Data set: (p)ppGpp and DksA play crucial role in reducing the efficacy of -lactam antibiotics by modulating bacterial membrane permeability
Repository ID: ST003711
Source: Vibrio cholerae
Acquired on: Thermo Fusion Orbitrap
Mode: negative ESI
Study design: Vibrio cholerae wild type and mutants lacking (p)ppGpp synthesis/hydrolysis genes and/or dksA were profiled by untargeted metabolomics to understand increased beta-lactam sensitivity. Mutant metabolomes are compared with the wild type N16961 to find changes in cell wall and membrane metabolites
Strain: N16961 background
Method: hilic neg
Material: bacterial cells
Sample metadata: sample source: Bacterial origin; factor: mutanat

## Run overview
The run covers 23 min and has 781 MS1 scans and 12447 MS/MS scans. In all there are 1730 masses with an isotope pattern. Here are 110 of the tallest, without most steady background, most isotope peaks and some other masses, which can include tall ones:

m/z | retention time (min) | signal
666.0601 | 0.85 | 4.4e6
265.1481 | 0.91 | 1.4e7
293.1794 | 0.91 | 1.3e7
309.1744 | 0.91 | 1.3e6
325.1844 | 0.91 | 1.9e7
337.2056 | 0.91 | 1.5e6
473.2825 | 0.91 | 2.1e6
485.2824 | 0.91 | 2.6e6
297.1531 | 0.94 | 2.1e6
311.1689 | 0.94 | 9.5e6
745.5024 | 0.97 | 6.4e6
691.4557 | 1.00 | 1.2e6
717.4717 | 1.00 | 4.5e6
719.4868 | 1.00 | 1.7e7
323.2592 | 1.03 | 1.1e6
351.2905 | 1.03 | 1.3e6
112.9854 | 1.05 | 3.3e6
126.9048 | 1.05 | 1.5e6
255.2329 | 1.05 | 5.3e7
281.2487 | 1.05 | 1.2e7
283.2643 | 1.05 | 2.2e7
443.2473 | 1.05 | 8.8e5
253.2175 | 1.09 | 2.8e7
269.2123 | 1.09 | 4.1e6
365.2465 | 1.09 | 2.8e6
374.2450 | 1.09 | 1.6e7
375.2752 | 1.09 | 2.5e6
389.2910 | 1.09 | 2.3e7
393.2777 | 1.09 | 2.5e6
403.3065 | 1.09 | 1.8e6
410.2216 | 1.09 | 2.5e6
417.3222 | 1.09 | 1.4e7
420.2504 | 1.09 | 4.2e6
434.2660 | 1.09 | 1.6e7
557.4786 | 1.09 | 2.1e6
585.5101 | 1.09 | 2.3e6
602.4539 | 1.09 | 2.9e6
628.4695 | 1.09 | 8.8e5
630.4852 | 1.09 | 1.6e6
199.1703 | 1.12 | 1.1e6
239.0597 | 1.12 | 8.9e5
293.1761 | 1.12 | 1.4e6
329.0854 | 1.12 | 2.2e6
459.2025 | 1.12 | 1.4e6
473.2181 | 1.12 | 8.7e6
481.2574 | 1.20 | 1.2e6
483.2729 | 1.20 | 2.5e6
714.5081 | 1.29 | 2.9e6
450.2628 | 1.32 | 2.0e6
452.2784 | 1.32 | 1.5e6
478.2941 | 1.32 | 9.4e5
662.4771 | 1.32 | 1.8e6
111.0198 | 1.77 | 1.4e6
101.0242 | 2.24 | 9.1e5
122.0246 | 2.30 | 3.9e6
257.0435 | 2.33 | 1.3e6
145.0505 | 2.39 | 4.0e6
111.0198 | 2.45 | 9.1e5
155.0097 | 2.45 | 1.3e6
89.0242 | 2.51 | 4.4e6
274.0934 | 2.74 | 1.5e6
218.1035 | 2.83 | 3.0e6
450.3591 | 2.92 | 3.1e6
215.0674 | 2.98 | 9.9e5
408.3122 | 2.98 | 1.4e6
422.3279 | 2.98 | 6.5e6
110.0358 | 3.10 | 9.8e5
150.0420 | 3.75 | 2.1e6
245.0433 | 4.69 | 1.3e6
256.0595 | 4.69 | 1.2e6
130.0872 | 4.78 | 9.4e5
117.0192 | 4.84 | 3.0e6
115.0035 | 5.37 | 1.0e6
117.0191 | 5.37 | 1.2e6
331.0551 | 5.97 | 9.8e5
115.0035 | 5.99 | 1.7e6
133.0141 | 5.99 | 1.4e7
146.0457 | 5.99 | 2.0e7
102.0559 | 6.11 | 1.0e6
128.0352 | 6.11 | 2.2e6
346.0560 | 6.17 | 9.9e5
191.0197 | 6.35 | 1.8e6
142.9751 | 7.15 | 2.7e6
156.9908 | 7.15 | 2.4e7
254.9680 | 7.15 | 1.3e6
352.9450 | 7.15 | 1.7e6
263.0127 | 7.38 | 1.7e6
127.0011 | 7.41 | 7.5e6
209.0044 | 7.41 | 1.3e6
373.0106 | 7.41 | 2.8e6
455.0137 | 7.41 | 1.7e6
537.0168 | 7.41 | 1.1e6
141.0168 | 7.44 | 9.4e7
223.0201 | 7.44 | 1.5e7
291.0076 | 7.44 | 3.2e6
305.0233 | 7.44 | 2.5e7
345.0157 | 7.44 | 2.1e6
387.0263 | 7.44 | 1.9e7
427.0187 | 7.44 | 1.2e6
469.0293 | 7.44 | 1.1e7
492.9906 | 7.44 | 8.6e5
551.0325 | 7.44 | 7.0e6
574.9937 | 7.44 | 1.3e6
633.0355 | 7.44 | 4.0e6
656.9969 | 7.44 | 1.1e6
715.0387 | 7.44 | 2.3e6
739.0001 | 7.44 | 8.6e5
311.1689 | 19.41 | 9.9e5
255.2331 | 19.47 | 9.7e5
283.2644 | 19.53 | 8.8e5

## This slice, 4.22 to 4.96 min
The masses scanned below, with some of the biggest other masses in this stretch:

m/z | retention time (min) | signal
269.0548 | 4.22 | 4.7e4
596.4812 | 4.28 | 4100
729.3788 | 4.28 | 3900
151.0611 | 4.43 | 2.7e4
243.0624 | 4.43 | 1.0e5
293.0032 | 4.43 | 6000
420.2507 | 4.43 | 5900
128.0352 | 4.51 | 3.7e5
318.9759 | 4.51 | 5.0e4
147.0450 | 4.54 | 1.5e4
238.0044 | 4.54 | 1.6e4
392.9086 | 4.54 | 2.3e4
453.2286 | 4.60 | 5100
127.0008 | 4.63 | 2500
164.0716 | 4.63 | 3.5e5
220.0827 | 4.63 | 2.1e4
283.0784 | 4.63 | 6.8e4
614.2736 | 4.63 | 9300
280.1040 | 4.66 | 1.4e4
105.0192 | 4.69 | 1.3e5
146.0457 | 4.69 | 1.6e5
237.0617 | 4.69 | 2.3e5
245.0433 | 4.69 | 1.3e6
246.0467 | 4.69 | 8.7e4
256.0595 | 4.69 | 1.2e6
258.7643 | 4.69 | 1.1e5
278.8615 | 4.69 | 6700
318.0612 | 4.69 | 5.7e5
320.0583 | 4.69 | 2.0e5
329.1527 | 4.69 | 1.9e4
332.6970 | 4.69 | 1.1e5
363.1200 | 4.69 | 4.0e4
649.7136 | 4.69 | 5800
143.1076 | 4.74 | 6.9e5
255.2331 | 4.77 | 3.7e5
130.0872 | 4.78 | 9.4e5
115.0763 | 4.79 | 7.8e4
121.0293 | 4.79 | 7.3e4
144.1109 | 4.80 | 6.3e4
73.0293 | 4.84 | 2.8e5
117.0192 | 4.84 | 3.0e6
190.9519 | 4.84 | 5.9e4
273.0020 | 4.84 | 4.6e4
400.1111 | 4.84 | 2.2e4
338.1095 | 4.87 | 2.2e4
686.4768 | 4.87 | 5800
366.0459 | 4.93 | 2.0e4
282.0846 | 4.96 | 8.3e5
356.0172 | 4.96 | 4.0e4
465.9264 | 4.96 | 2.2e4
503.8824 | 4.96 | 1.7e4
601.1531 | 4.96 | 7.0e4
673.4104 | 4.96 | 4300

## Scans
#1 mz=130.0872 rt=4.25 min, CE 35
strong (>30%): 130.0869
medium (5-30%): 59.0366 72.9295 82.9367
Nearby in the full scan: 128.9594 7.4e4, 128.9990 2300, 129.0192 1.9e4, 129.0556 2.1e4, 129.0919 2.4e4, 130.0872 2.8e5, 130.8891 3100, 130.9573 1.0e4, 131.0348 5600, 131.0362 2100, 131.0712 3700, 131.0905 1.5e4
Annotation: Ion formula C6H12NO2-; adduct and structure open. A better scan would help confirm this.

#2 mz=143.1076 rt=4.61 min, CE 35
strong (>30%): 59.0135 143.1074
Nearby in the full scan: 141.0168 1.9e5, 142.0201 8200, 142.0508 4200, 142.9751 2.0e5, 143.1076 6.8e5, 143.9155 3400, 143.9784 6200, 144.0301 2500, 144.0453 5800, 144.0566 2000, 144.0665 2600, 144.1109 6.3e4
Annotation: Ion formula C8H15O2-; adduct and structure open. A better scan would help confirm this.
Peak assignments: m/z 143.1074 precursor; m/z 59.0135 C2H3O2- loss of C6H12
Ranked candidates for C8H16O2 [M-H]-: Hexyl acetate, CCCCCCOC(C)=O 0.22; not listed 0.78

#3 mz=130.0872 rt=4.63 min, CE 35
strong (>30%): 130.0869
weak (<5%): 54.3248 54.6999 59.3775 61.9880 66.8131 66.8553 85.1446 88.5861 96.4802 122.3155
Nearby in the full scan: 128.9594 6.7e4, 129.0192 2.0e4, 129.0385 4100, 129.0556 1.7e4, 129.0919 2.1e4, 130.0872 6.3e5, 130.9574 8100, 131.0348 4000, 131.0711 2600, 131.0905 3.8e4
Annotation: Ion formula C6H12NO2-; adduct and structure open. A better scan would help confirm this.

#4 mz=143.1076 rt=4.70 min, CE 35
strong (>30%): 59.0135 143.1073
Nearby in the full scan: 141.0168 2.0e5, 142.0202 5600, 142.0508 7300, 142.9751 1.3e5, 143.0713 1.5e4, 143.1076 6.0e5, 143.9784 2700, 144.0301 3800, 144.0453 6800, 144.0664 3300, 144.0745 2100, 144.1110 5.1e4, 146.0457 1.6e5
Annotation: Ion formula C8H15O2-; adduct and structure open.
Peak assignments: m/z 143.1073 precursor; m/z 59.0135 C2H3O2- loss of C6H12

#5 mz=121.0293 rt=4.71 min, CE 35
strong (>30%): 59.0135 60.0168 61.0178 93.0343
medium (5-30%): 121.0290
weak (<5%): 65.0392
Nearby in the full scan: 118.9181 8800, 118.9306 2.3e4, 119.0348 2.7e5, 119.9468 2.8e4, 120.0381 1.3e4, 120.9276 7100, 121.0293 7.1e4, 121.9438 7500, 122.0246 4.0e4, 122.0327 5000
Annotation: Ion C7H5O2-, likely [M-H]- of C7H6O2; structure open.

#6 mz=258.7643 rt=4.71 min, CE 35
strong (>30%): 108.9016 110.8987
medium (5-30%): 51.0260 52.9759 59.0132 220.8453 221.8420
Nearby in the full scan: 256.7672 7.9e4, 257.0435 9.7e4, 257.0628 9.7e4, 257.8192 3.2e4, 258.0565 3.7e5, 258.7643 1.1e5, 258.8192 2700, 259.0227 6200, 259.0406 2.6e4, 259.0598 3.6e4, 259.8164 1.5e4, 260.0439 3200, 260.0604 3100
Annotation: Reads as inorganic or metal-containing ion. The spectrum may be mixed.

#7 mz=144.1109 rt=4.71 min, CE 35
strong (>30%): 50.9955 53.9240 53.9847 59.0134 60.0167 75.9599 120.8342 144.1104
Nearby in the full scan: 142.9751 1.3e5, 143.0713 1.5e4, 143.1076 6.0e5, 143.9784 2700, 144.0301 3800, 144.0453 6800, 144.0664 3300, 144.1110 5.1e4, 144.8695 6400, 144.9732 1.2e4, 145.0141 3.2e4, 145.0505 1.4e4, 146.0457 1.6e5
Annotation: Ion formula C8H15O2-; adduct and structure open. What was isolated is the M+1 isotope of that ion.

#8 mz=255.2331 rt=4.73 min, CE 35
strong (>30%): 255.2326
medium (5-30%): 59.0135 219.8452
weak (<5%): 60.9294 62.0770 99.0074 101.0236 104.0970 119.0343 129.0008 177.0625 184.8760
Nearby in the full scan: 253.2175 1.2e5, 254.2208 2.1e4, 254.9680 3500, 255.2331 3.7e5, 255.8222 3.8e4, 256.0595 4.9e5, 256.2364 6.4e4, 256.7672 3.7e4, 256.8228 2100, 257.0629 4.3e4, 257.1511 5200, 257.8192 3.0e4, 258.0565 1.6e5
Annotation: Ion C16H31O2-, likely [M-H]- of C16H32O2; structure open.

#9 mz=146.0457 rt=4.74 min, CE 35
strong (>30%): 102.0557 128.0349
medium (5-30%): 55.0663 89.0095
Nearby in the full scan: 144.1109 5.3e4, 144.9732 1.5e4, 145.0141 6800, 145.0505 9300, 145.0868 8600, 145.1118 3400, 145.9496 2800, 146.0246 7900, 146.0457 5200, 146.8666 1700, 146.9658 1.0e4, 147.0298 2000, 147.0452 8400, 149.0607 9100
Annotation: Ion formula C5H8NO4-; adduct and structure open. Likely class: Carboxylic acids and derivatives.
Peak assignments: m/z 128.0349 C5H6NO3- loss of H2O; m/z 102.0557 C4H8NO2- loss of CO2

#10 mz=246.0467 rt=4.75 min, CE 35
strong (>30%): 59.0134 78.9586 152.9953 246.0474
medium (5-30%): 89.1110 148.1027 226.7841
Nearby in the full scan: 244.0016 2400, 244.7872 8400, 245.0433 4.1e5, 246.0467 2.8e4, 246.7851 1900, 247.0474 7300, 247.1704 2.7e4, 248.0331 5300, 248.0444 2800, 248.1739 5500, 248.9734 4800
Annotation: Tentatively glycero-3-phospho-(1'-glycerol), O=P(O)(OCC(O)CO)OCC(O)CO (C6H15O8P, [M-H]-). What was isolated is the M+1 isotope of that ion.

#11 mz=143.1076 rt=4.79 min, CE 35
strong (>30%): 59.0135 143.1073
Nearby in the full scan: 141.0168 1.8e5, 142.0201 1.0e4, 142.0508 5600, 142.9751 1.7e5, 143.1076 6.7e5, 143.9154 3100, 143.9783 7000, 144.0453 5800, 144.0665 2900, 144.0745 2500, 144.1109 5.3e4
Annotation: Ion C8H15O2-, likely [M-H]- of C8H16O2; structure open. A better scan would help confirm this.
Peak assignments: m/z 143.1073 precursor; m/z 59.0135 C2H3O2- loss of C6H12
Ranked candidates for C8H16O2 [M-H]-: Hexyl acetate, CCCCCCOC(C)=O 0.22; not listed 0.78

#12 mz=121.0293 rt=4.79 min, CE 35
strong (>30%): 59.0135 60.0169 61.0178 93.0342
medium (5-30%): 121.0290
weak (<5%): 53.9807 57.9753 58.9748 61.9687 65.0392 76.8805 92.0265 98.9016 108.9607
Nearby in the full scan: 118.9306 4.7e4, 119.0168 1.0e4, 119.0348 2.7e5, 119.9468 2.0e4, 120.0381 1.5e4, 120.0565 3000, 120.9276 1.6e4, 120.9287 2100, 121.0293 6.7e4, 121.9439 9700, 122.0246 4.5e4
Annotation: Ion C7H5O2-, likely [M-H]- of C7H6O2; structure open.

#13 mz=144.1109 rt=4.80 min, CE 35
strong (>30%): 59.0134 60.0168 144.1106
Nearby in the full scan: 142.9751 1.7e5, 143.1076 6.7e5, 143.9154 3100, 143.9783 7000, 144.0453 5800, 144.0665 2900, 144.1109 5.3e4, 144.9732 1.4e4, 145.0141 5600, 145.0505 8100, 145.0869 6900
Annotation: Best ion formula, uncertain: C8H15O2-. What was isolated is the M+1 isotope of that ion.

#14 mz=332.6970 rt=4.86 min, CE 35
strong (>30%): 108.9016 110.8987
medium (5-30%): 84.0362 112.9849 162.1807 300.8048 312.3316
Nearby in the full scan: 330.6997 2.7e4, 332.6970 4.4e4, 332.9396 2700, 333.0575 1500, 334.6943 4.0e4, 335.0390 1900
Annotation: Reads as inorganic or metal-containing ion.

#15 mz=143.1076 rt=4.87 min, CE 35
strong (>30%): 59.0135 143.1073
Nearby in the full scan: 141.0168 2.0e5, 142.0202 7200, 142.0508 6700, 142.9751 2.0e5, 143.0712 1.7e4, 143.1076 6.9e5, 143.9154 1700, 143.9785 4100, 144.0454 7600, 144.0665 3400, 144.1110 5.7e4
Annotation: Ion C8H15O2-, likely [M-H]- of C8H16O2; structure open.
Peak assignments: m/z 143.1073 precursor; m/z 59.0135 C2H3O2- loss of C6H12
Ranked candidates for C8H16O2 [M-H]-: Hexyl acetate, CCCCCCOC(C)=O 0.25; not listed 0.75

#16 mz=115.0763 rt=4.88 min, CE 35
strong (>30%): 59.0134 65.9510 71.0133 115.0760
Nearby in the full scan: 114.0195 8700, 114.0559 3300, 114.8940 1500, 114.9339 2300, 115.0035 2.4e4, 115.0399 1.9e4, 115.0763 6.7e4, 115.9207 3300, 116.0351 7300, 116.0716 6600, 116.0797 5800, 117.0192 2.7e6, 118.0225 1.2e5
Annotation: Ion C6H11O2-, likely [M-H]- of C6H12O2; structure open.
Peak assignments: m/z 115.0760 precursor; m/z 71.0133 C3H3O2- loss of C3H8; m/z 59.0134 C2H3O2- loss of C4H8

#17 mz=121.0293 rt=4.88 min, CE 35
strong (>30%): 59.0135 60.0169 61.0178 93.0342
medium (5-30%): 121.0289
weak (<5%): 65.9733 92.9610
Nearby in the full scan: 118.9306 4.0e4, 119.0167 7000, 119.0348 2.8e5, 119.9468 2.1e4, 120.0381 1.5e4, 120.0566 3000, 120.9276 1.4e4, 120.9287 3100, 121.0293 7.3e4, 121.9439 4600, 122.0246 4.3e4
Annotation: Ion C7H5O2-, likely [M-H]- of C7H6O2; structure open.

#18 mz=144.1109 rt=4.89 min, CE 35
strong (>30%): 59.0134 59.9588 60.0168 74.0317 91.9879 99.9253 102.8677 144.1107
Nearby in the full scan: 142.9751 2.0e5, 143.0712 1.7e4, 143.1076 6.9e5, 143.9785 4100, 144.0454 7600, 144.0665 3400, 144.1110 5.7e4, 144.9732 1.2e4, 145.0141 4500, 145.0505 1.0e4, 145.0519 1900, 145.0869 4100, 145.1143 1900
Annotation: Best ion formula, uncertain: C8H15O2-. What was isolated is the M+1 isotope of that ion.

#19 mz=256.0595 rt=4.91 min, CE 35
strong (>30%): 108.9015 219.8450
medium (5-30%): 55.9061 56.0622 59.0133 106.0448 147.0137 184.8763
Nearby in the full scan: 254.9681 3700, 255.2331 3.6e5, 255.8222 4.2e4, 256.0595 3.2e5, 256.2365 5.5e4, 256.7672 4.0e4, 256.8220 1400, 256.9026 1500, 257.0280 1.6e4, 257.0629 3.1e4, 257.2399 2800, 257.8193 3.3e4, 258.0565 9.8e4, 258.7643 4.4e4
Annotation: Reads as inorganic or metal-containing ion.

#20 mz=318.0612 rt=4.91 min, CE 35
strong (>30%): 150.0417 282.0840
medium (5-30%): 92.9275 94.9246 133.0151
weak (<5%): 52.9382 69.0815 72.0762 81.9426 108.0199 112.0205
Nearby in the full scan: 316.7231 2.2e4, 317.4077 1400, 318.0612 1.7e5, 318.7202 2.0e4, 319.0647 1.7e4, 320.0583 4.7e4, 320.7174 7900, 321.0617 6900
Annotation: [M+Cl]- of C10H13N5O5, probably Guanosine, Nc1nc2c(ncn2C2OC(CO)C(O)C2O)c(=O)[nH]1. Likely class: Purine nucleosides.
Peak assignments: m/z 282.0840 C10H12N5O5- loss of HCl; m/z 150.0417 C5H4N5O- from *n1cnc2c(=O)[nH]c(N)nc21
Ranked candidates for C10H13N5O5 [M+Cl]-: Guanosine, Nc1nc2c(ncn2C2OC(CO)C(O)C2O)c(=O)[nH]1 0.87; not listed 0.13

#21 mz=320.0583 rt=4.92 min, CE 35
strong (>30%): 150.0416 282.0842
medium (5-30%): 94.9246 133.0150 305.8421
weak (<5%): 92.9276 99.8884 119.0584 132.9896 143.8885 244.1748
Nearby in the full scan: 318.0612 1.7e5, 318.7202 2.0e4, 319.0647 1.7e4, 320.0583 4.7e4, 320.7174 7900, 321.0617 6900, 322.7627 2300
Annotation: [M+Cl]- of C10H13N5O5, probably Guanosine, Nc1nc2c(ncn2C2OC(CO)C(O)C2O)c(=O)[nH]1. What was isolated is the M+2 isotope of that ion.

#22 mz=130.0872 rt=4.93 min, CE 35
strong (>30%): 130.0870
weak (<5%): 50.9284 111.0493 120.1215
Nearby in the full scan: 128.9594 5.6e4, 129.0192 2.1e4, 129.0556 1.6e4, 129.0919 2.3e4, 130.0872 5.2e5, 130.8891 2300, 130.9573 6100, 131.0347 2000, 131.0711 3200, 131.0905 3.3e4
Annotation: Ion formula C6H12NO2-; adduct and structure open. A better scan would help confirm this.

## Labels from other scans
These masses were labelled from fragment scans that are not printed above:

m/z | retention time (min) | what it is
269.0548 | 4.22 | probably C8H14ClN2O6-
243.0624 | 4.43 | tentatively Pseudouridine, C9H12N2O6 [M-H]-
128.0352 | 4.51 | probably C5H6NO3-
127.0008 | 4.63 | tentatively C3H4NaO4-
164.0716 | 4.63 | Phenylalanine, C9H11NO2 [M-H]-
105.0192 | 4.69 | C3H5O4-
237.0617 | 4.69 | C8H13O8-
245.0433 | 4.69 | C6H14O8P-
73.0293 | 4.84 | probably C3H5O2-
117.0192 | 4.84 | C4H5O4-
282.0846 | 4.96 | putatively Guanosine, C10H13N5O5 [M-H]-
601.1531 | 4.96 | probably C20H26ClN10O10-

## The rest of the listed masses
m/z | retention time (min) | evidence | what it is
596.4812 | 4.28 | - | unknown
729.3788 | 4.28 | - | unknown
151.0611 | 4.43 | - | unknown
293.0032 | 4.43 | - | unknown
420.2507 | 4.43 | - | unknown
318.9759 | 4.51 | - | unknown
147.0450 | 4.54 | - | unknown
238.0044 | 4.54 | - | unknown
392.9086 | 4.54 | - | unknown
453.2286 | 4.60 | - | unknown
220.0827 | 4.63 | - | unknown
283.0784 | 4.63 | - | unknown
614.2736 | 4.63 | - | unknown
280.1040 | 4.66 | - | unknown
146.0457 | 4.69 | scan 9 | C5H8NO4-
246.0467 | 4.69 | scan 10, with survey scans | probably an isotope peak of 245.0433
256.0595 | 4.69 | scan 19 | probably an inorganic or metal-containing ion
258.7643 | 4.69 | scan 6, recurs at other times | probably an inorganic or metal-containing ion (perhaps background, or a peak's tail)
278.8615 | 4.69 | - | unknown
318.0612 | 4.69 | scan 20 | likely Guanosine, C10H13N5O5 [M+Cl]-
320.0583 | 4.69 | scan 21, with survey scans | probably an isotope peak of 318.0612
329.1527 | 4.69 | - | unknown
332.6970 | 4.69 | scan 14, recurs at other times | probably an inorganic or metal-containing ion (perhaps background, or a peak's tail)
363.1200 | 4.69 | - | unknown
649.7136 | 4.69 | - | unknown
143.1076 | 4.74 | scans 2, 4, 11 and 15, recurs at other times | probably C8H16O2 [M-H]- (perhaps background, or a peak's tail)
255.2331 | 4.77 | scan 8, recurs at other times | probably C16H32O2 [M-H]- (perhaps background, or a peak's tail)
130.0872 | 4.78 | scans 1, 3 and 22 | probably C6H12NO2-
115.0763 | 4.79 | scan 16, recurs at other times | probably C6H12O2 [M-H]- (perhaps background, or a peak's tail)
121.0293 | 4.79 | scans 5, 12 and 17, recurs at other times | probably C7H6O2 [M-H]- (perhaps background, or a peak's tail)
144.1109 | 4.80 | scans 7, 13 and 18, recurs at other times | perhaps an isotope peak of C8H15O2- (perhaps background, or a peak's tail)
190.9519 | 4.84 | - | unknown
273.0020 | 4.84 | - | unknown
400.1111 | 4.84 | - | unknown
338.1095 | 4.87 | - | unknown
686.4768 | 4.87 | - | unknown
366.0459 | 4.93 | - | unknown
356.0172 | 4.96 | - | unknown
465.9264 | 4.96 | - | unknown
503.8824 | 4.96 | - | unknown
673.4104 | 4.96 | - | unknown